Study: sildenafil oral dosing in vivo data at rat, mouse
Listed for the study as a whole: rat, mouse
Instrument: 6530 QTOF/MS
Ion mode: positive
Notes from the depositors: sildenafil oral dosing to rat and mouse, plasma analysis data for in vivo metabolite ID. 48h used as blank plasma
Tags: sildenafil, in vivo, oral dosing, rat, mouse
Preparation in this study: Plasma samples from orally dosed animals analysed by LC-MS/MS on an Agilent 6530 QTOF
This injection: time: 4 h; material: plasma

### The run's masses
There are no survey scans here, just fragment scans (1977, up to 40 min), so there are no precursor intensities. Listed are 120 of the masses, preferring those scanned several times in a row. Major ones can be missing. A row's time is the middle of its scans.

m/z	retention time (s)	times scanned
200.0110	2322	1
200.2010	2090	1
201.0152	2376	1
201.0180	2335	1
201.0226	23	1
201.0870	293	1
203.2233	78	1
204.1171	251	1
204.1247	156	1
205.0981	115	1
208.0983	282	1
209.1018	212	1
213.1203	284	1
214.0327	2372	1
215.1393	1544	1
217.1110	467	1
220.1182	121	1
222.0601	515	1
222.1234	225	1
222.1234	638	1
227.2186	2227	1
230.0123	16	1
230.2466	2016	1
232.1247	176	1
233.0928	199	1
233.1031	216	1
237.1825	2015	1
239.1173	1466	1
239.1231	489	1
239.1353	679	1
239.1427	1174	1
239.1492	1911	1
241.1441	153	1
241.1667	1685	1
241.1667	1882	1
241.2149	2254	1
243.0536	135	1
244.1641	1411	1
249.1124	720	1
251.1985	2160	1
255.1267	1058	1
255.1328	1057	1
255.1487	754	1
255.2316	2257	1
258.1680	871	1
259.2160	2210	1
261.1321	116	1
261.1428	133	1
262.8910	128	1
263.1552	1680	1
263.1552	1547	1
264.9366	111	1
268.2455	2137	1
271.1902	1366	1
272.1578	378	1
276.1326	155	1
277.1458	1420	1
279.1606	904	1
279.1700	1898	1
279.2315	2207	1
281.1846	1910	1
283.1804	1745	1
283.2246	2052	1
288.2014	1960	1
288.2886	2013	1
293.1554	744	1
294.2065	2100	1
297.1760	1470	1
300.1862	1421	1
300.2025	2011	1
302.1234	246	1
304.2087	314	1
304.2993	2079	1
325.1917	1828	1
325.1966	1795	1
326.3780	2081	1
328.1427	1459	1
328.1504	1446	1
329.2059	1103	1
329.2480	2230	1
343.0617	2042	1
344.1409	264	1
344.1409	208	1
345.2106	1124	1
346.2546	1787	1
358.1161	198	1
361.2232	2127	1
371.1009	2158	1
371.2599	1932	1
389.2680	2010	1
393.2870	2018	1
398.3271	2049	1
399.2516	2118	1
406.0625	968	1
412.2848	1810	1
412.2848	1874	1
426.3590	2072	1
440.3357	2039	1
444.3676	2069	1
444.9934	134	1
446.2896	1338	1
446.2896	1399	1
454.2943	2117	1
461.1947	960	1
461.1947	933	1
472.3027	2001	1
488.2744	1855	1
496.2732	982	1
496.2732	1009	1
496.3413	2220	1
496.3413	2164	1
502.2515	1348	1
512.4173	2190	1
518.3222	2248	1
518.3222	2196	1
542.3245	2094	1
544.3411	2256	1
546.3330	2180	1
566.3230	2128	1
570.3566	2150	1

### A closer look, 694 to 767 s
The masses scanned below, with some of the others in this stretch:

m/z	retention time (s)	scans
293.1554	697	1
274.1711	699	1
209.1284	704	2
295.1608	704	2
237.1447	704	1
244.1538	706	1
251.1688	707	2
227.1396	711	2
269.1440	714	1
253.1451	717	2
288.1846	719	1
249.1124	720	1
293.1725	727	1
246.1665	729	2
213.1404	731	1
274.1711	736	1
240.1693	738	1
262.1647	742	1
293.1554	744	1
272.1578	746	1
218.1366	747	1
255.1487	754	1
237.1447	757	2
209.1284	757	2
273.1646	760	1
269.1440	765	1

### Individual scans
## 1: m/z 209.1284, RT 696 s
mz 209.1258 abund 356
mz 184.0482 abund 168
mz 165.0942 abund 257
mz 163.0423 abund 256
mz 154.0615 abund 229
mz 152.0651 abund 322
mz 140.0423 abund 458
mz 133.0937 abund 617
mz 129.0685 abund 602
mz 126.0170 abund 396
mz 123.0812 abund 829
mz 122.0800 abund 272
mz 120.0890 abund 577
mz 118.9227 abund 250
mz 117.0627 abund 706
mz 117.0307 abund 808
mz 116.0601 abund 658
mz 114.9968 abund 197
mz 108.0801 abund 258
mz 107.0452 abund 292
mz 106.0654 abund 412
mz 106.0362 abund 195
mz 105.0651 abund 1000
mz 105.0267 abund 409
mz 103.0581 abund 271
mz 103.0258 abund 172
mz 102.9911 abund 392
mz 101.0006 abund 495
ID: Best ion formula, uncertain: C11H17N2O2+. Much of the strong signal is not assigned to this ion.

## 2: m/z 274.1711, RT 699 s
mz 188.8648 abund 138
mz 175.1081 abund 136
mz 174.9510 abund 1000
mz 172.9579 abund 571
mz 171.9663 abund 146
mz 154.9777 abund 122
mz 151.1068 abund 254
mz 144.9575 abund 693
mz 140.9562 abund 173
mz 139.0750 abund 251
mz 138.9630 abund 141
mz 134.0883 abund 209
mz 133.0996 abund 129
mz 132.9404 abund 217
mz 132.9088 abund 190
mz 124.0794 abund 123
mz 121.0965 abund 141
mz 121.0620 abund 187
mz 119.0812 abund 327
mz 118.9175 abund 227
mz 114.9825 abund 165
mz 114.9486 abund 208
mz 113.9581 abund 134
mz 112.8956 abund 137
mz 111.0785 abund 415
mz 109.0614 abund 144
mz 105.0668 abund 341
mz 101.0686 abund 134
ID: By mass alone: 151.1068 C5H15N2O3+, 121.0965 C4H13N2O2+.

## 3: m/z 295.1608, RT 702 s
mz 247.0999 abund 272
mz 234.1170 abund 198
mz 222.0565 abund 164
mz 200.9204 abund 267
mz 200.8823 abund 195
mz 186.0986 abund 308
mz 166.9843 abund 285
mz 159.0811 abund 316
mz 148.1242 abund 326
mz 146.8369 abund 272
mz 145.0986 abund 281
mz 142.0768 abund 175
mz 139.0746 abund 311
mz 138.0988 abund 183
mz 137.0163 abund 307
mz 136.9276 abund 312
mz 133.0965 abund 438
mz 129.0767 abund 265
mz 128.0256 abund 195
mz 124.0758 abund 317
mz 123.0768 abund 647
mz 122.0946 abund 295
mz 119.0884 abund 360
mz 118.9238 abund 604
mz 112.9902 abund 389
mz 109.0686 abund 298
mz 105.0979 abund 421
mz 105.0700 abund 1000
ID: By mass alone: 133.0965 C5H13N2O2+.

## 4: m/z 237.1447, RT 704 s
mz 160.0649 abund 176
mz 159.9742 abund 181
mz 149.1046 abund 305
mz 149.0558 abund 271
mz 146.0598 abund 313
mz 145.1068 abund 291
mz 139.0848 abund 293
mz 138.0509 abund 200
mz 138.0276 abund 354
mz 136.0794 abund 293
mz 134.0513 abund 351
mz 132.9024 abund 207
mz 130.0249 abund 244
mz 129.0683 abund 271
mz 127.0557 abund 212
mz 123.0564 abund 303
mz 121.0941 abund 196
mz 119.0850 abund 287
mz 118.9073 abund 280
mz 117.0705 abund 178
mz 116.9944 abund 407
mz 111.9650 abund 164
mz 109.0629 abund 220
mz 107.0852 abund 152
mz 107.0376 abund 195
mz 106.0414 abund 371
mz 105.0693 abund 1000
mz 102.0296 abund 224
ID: Unknown.

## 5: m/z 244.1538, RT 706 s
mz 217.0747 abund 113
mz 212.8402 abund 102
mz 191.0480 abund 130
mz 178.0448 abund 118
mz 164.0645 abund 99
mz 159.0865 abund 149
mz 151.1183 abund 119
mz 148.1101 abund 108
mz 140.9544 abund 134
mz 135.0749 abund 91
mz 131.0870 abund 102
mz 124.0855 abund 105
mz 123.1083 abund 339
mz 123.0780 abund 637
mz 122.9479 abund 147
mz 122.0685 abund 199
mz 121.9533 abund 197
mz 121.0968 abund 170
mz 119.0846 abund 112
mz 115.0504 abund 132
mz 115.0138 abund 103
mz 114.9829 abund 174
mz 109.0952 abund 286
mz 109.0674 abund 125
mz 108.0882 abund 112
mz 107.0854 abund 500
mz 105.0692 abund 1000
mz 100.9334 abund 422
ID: Best ion formula, uncertain: C12H22NO4+. Much of the strong signal is not assigned to this ion.

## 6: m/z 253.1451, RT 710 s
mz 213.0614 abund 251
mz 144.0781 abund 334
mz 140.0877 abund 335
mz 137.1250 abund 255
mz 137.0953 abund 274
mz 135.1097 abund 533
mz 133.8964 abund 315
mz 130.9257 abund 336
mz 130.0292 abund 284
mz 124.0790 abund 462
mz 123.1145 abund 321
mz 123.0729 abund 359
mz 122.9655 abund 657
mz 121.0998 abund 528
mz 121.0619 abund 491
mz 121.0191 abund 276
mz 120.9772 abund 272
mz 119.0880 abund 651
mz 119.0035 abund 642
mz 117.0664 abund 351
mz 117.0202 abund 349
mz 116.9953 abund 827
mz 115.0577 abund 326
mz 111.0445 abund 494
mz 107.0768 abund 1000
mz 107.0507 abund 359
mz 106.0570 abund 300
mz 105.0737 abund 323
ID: Best ion formula, uncertain: C14H21O4+. This spectrum alone may not be enough to confirm it. Much of the strong signal is not assigned to this ion.

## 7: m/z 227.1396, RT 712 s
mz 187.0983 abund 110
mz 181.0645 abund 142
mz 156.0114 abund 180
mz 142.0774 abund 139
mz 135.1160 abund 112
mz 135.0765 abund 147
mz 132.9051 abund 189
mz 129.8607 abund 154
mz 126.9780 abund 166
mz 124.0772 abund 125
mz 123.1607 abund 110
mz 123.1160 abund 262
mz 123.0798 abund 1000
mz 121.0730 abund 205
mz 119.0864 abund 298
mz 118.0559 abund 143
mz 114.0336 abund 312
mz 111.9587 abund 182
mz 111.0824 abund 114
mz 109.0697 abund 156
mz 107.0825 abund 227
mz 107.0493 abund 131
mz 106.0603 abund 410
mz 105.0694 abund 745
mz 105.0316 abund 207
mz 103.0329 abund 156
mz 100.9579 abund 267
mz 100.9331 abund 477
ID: Best ion formula, uncertain: C11H19N2O3+.

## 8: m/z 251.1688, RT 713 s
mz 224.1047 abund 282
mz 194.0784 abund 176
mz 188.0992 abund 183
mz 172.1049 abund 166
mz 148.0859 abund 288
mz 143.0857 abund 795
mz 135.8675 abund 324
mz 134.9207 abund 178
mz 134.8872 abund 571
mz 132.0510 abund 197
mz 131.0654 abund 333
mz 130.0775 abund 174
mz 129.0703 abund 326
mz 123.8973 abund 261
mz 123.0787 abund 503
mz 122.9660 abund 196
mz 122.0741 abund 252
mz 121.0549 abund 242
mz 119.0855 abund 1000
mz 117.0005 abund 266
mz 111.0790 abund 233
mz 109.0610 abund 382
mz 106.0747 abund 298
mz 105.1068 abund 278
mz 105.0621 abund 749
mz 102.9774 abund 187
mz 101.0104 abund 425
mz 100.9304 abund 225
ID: Unknown.

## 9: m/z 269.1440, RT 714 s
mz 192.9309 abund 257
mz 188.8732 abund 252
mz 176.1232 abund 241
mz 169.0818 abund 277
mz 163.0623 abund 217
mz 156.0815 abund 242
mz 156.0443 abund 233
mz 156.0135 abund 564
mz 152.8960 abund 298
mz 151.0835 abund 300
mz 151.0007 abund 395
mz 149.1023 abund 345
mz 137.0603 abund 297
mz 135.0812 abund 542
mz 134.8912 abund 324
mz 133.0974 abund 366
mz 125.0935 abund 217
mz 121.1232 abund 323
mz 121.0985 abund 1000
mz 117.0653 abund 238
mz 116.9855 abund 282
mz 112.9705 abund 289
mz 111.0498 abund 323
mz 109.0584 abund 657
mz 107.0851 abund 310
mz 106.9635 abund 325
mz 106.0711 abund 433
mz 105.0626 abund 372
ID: By mass alone: 135.0812 C9H11O+, 117.0653 C4H9N2O2+.

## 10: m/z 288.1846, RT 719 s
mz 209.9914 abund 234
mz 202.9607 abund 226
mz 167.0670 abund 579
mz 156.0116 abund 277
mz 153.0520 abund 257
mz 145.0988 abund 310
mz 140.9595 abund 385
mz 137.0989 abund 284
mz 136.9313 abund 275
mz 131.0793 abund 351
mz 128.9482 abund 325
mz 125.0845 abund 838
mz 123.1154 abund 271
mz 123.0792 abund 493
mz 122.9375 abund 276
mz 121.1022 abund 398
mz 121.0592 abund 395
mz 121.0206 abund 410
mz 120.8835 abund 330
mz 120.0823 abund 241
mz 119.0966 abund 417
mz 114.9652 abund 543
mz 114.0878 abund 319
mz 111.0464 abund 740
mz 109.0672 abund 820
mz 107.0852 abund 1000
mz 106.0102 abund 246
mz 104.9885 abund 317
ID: By mass alone: 121.1022 C9H13+, 107.0852 C8H11+.

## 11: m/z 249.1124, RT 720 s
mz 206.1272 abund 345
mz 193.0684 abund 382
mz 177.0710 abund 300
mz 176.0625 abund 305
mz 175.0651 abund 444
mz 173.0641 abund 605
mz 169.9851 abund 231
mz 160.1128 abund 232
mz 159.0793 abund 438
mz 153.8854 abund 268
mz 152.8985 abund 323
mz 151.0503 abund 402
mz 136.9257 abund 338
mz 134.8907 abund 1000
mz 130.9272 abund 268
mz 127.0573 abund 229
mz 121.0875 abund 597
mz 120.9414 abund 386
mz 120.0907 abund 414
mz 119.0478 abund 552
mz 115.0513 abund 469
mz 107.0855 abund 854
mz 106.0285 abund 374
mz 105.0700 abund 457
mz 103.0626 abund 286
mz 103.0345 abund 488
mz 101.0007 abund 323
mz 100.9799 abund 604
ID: Best ion formula, uncertain: C14H17O4+. Much of the strong signal is not assigned to this ion.

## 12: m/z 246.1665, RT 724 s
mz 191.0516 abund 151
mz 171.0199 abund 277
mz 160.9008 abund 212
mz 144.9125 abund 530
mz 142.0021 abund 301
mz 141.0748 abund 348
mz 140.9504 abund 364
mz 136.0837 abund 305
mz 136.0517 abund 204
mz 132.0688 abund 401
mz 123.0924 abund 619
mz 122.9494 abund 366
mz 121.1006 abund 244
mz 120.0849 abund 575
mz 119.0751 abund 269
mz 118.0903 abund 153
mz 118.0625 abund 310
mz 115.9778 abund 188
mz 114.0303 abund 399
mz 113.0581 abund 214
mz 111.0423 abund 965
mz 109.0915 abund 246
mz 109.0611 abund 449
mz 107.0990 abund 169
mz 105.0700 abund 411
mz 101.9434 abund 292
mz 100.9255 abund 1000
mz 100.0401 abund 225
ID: No confident match or formula.

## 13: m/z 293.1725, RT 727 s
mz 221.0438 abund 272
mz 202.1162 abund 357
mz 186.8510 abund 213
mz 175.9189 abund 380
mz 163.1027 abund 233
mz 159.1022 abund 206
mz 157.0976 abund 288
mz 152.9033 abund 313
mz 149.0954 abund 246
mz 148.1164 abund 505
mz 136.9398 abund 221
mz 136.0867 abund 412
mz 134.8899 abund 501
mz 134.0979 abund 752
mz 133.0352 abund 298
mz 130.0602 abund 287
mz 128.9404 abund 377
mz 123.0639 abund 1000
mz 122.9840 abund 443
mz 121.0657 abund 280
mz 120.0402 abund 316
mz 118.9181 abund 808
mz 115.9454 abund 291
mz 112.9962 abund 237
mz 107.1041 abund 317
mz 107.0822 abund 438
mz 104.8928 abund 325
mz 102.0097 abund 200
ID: By mass alone: 159.1022 C8H15O3+.

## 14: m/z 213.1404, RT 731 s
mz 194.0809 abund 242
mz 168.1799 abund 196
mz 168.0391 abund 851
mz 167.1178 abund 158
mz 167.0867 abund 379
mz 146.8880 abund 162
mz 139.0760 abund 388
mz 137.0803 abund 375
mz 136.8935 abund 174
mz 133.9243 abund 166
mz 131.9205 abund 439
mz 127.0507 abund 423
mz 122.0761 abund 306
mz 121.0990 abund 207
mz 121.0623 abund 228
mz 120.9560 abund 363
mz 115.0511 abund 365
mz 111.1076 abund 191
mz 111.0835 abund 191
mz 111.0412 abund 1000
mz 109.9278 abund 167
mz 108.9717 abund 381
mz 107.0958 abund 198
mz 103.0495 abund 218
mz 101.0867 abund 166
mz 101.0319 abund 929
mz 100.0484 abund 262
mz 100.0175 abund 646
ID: Precursor loses C3H9NO2 to 122.0761.

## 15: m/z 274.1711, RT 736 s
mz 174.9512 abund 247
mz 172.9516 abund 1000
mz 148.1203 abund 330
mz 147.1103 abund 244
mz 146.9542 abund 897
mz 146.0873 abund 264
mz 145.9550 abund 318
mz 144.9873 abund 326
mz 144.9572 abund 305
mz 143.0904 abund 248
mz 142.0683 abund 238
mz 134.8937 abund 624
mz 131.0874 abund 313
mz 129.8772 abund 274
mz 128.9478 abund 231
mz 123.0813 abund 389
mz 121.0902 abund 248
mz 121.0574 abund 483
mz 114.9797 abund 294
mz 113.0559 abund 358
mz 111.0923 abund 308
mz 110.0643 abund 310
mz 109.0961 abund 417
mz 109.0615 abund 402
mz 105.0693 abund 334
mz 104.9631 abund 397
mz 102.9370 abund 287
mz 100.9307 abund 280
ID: By mass alone: 111.0923 C6H11N2+.

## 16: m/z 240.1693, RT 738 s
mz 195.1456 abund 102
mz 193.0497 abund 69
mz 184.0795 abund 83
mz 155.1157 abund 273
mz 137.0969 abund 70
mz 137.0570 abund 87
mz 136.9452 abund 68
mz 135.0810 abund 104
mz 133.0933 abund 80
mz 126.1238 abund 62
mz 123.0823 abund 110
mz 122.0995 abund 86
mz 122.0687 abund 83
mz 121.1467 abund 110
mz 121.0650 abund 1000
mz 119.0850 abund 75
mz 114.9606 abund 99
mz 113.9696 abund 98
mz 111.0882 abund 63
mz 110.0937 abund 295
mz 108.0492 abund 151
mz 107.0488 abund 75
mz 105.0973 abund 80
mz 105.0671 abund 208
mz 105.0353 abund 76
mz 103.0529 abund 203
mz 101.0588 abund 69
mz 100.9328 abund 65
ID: No confident match or formula.

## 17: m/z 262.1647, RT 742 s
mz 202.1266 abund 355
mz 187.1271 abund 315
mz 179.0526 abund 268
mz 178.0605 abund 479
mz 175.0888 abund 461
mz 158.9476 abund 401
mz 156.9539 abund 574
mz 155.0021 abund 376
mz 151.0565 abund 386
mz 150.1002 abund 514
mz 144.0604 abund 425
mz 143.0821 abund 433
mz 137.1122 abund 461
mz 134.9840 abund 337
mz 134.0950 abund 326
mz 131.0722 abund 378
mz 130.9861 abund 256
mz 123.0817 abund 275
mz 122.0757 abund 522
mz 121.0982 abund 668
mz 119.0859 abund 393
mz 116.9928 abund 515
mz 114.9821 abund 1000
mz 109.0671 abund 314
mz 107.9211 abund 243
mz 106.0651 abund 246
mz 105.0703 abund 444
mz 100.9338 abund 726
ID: By mass alone: 119.0859 C9H11+, 105.0703 C8H9+.

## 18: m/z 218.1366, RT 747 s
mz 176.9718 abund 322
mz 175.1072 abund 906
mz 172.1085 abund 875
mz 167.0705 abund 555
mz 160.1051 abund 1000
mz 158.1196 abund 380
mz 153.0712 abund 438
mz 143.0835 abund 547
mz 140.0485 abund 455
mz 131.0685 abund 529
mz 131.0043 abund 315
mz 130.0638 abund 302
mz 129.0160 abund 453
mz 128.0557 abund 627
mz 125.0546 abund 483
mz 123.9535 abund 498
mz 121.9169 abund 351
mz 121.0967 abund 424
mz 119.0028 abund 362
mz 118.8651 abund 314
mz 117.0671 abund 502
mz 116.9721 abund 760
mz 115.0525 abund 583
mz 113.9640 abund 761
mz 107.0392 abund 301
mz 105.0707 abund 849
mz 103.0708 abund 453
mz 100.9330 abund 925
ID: Unknown.

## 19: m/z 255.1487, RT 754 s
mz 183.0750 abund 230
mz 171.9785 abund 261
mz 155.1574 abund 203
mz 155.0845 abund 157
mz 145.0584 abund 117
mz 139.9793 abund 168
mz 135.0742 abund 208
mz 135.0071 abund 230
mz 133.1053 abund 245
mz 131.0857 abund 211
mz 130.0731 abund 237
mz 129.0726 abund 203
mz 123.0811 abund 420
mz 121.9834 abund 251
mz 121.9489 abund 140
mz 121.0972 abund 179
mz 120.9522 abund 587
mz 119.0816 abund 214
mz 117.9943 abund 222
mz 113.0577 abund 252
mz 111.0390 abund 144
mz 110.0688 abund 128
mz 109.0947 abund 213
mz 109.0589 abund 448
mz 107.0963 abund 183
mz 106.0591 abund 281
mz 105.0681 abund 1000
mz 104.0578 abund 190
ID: By mass alone: 131.0857 C10H11+.

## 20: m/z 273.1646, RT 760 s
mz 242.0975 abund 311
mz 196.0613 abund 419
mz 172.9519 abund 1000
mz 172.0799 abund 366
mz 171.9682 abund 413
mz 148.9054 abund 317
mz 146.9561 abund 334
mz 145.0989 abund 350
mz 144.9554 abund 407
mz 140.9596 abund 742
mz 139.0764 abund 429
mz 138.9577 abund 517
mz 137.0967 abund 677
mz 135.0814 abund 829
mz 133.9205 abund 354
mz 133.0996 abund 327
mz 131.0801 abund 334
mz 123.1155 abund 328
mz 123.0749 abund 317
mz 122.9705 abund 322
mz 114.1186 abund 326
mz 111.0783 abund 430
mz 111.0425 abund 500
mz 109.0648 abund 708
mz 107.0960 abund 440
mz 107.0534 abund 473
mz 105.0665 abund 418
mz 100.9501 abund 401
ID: By mass alone: 137.0967 C9H13O+.

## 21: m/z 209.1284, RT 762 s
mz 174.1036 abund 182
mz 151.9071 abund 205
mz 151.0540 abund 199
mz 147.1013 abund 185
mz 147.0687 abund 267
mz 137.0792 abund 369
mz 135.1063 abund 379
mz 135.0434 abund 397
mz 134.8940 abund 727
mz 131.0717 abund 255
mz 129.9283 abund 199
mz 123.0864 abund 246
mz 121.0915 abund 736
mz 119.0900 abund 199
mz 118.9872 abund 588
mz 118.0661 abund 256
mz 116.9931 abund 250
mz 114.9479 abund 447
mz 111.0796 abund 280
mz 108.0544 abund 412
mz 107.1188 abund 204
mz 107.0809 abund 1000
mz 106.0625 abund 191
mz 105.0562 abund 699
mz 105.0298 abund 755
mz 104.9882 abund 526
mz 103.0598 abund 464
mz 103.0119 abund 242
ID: Best ion formula, uncertain: C11H17N2O2+. Much of the strong signal is not assigned to this ion.

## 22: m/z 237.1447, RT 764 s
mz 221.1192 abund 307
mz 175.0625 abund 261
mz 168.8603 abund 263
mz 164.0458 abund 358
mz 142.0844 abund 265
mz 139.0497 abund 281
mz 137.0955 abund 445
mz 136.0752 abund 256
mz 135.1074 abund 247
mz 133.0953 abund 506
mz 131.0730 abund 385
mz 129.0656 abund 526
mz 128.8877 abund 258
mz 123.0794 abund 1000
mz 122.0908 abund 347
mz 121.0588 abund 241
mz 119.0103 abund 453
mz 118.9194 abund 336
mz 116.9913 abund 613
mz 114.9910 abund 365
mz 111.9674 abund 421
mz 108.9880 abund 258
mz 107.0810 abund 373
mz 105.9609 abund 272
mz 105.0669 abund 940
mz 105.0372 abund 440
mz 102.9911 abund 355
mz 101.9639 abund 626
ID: By mass alone: 107.0810 C3H11N2O2+.

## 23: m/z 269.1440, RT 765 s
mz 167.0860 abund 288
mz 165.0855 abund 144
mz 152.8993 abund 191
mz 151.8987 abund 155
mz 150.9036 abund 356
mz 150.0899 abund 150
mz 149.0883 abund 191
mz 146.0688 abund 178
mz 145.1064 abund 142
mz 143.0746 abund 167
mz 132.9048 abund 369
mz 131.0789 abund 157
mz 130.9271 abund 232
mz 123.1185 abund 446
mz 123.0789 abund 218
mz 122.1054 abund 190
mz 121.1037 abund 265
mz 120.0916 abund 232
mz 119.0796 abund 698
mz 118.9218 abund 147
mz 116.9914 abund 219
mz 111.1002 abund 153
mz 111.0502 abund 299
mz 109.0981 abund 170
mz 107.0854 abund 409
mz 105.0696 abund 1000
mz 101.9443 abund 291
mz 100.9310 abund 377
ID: No confident match or formula.

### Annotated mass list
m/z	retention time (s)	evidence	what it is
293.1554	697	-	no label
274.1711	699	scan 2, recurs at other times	no label (perhaps background, or a peak's tail)
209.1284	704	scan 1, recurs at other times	tentatively C11H17N2O2+ (the spectrum may be mixed) (perhaps background, or a peak's tail)
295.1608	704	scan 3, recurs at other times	no label (perhaps background, or a peak's tail)
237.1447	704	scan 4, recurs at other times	no label (perhaps background, or a peak's tail)
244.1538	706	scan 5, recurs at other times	tentatively C12H22NO4+ (the spectrum may be mixed) (perhaps background, or a peak's tail)
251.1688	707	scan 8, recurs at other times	no label (perhaps background, or a peak's tail)
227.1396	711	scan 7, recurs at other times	tentatively C11H19N2O3+ (perhaps background, or a peak's tail)
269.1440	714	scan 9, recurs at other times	no label (perhaps background, or a peak's tail)
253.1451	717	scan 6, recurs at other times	tentatively C14H21O4+ (the spectrum may be mixed) (perhaps background, or a peak's tail)
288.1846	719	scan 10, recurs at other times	no label (perhaps background, or a peak's tail)
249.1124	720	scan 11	tentatively C14H17O4+ (the spectrum may be mixed)
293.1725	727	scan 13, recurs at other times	no label (perhaps background, or a peak's tail)
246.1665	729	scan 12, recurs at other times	no label (perhaps background, or a peak's tail)
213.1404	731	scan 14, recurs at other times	no label (perhaps background, or a peak's tail)
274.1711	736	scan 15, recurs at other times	no label (perhaps background, or a peak's tail)
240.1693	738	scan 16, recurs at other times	no label (perhaps background, or a peak's tail)
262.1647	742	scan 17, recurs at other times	no label (perhaps background, or a peak's tail)
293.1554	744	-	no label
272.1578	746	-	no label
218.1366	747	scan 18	no label
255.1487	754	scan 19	no label
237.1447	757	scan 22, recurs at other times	no label (perhaps background, or a peak's tail)
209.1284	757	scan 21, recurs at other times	tentatively C11H17N2O2+ (the spectrum may be mixed) (perhaps background, or a peak's tail)
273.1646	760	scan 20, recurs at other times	no label (perhaps background, or a peak's tail)
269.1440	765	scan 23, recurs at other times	no label (perhaps background, or a peak's tail)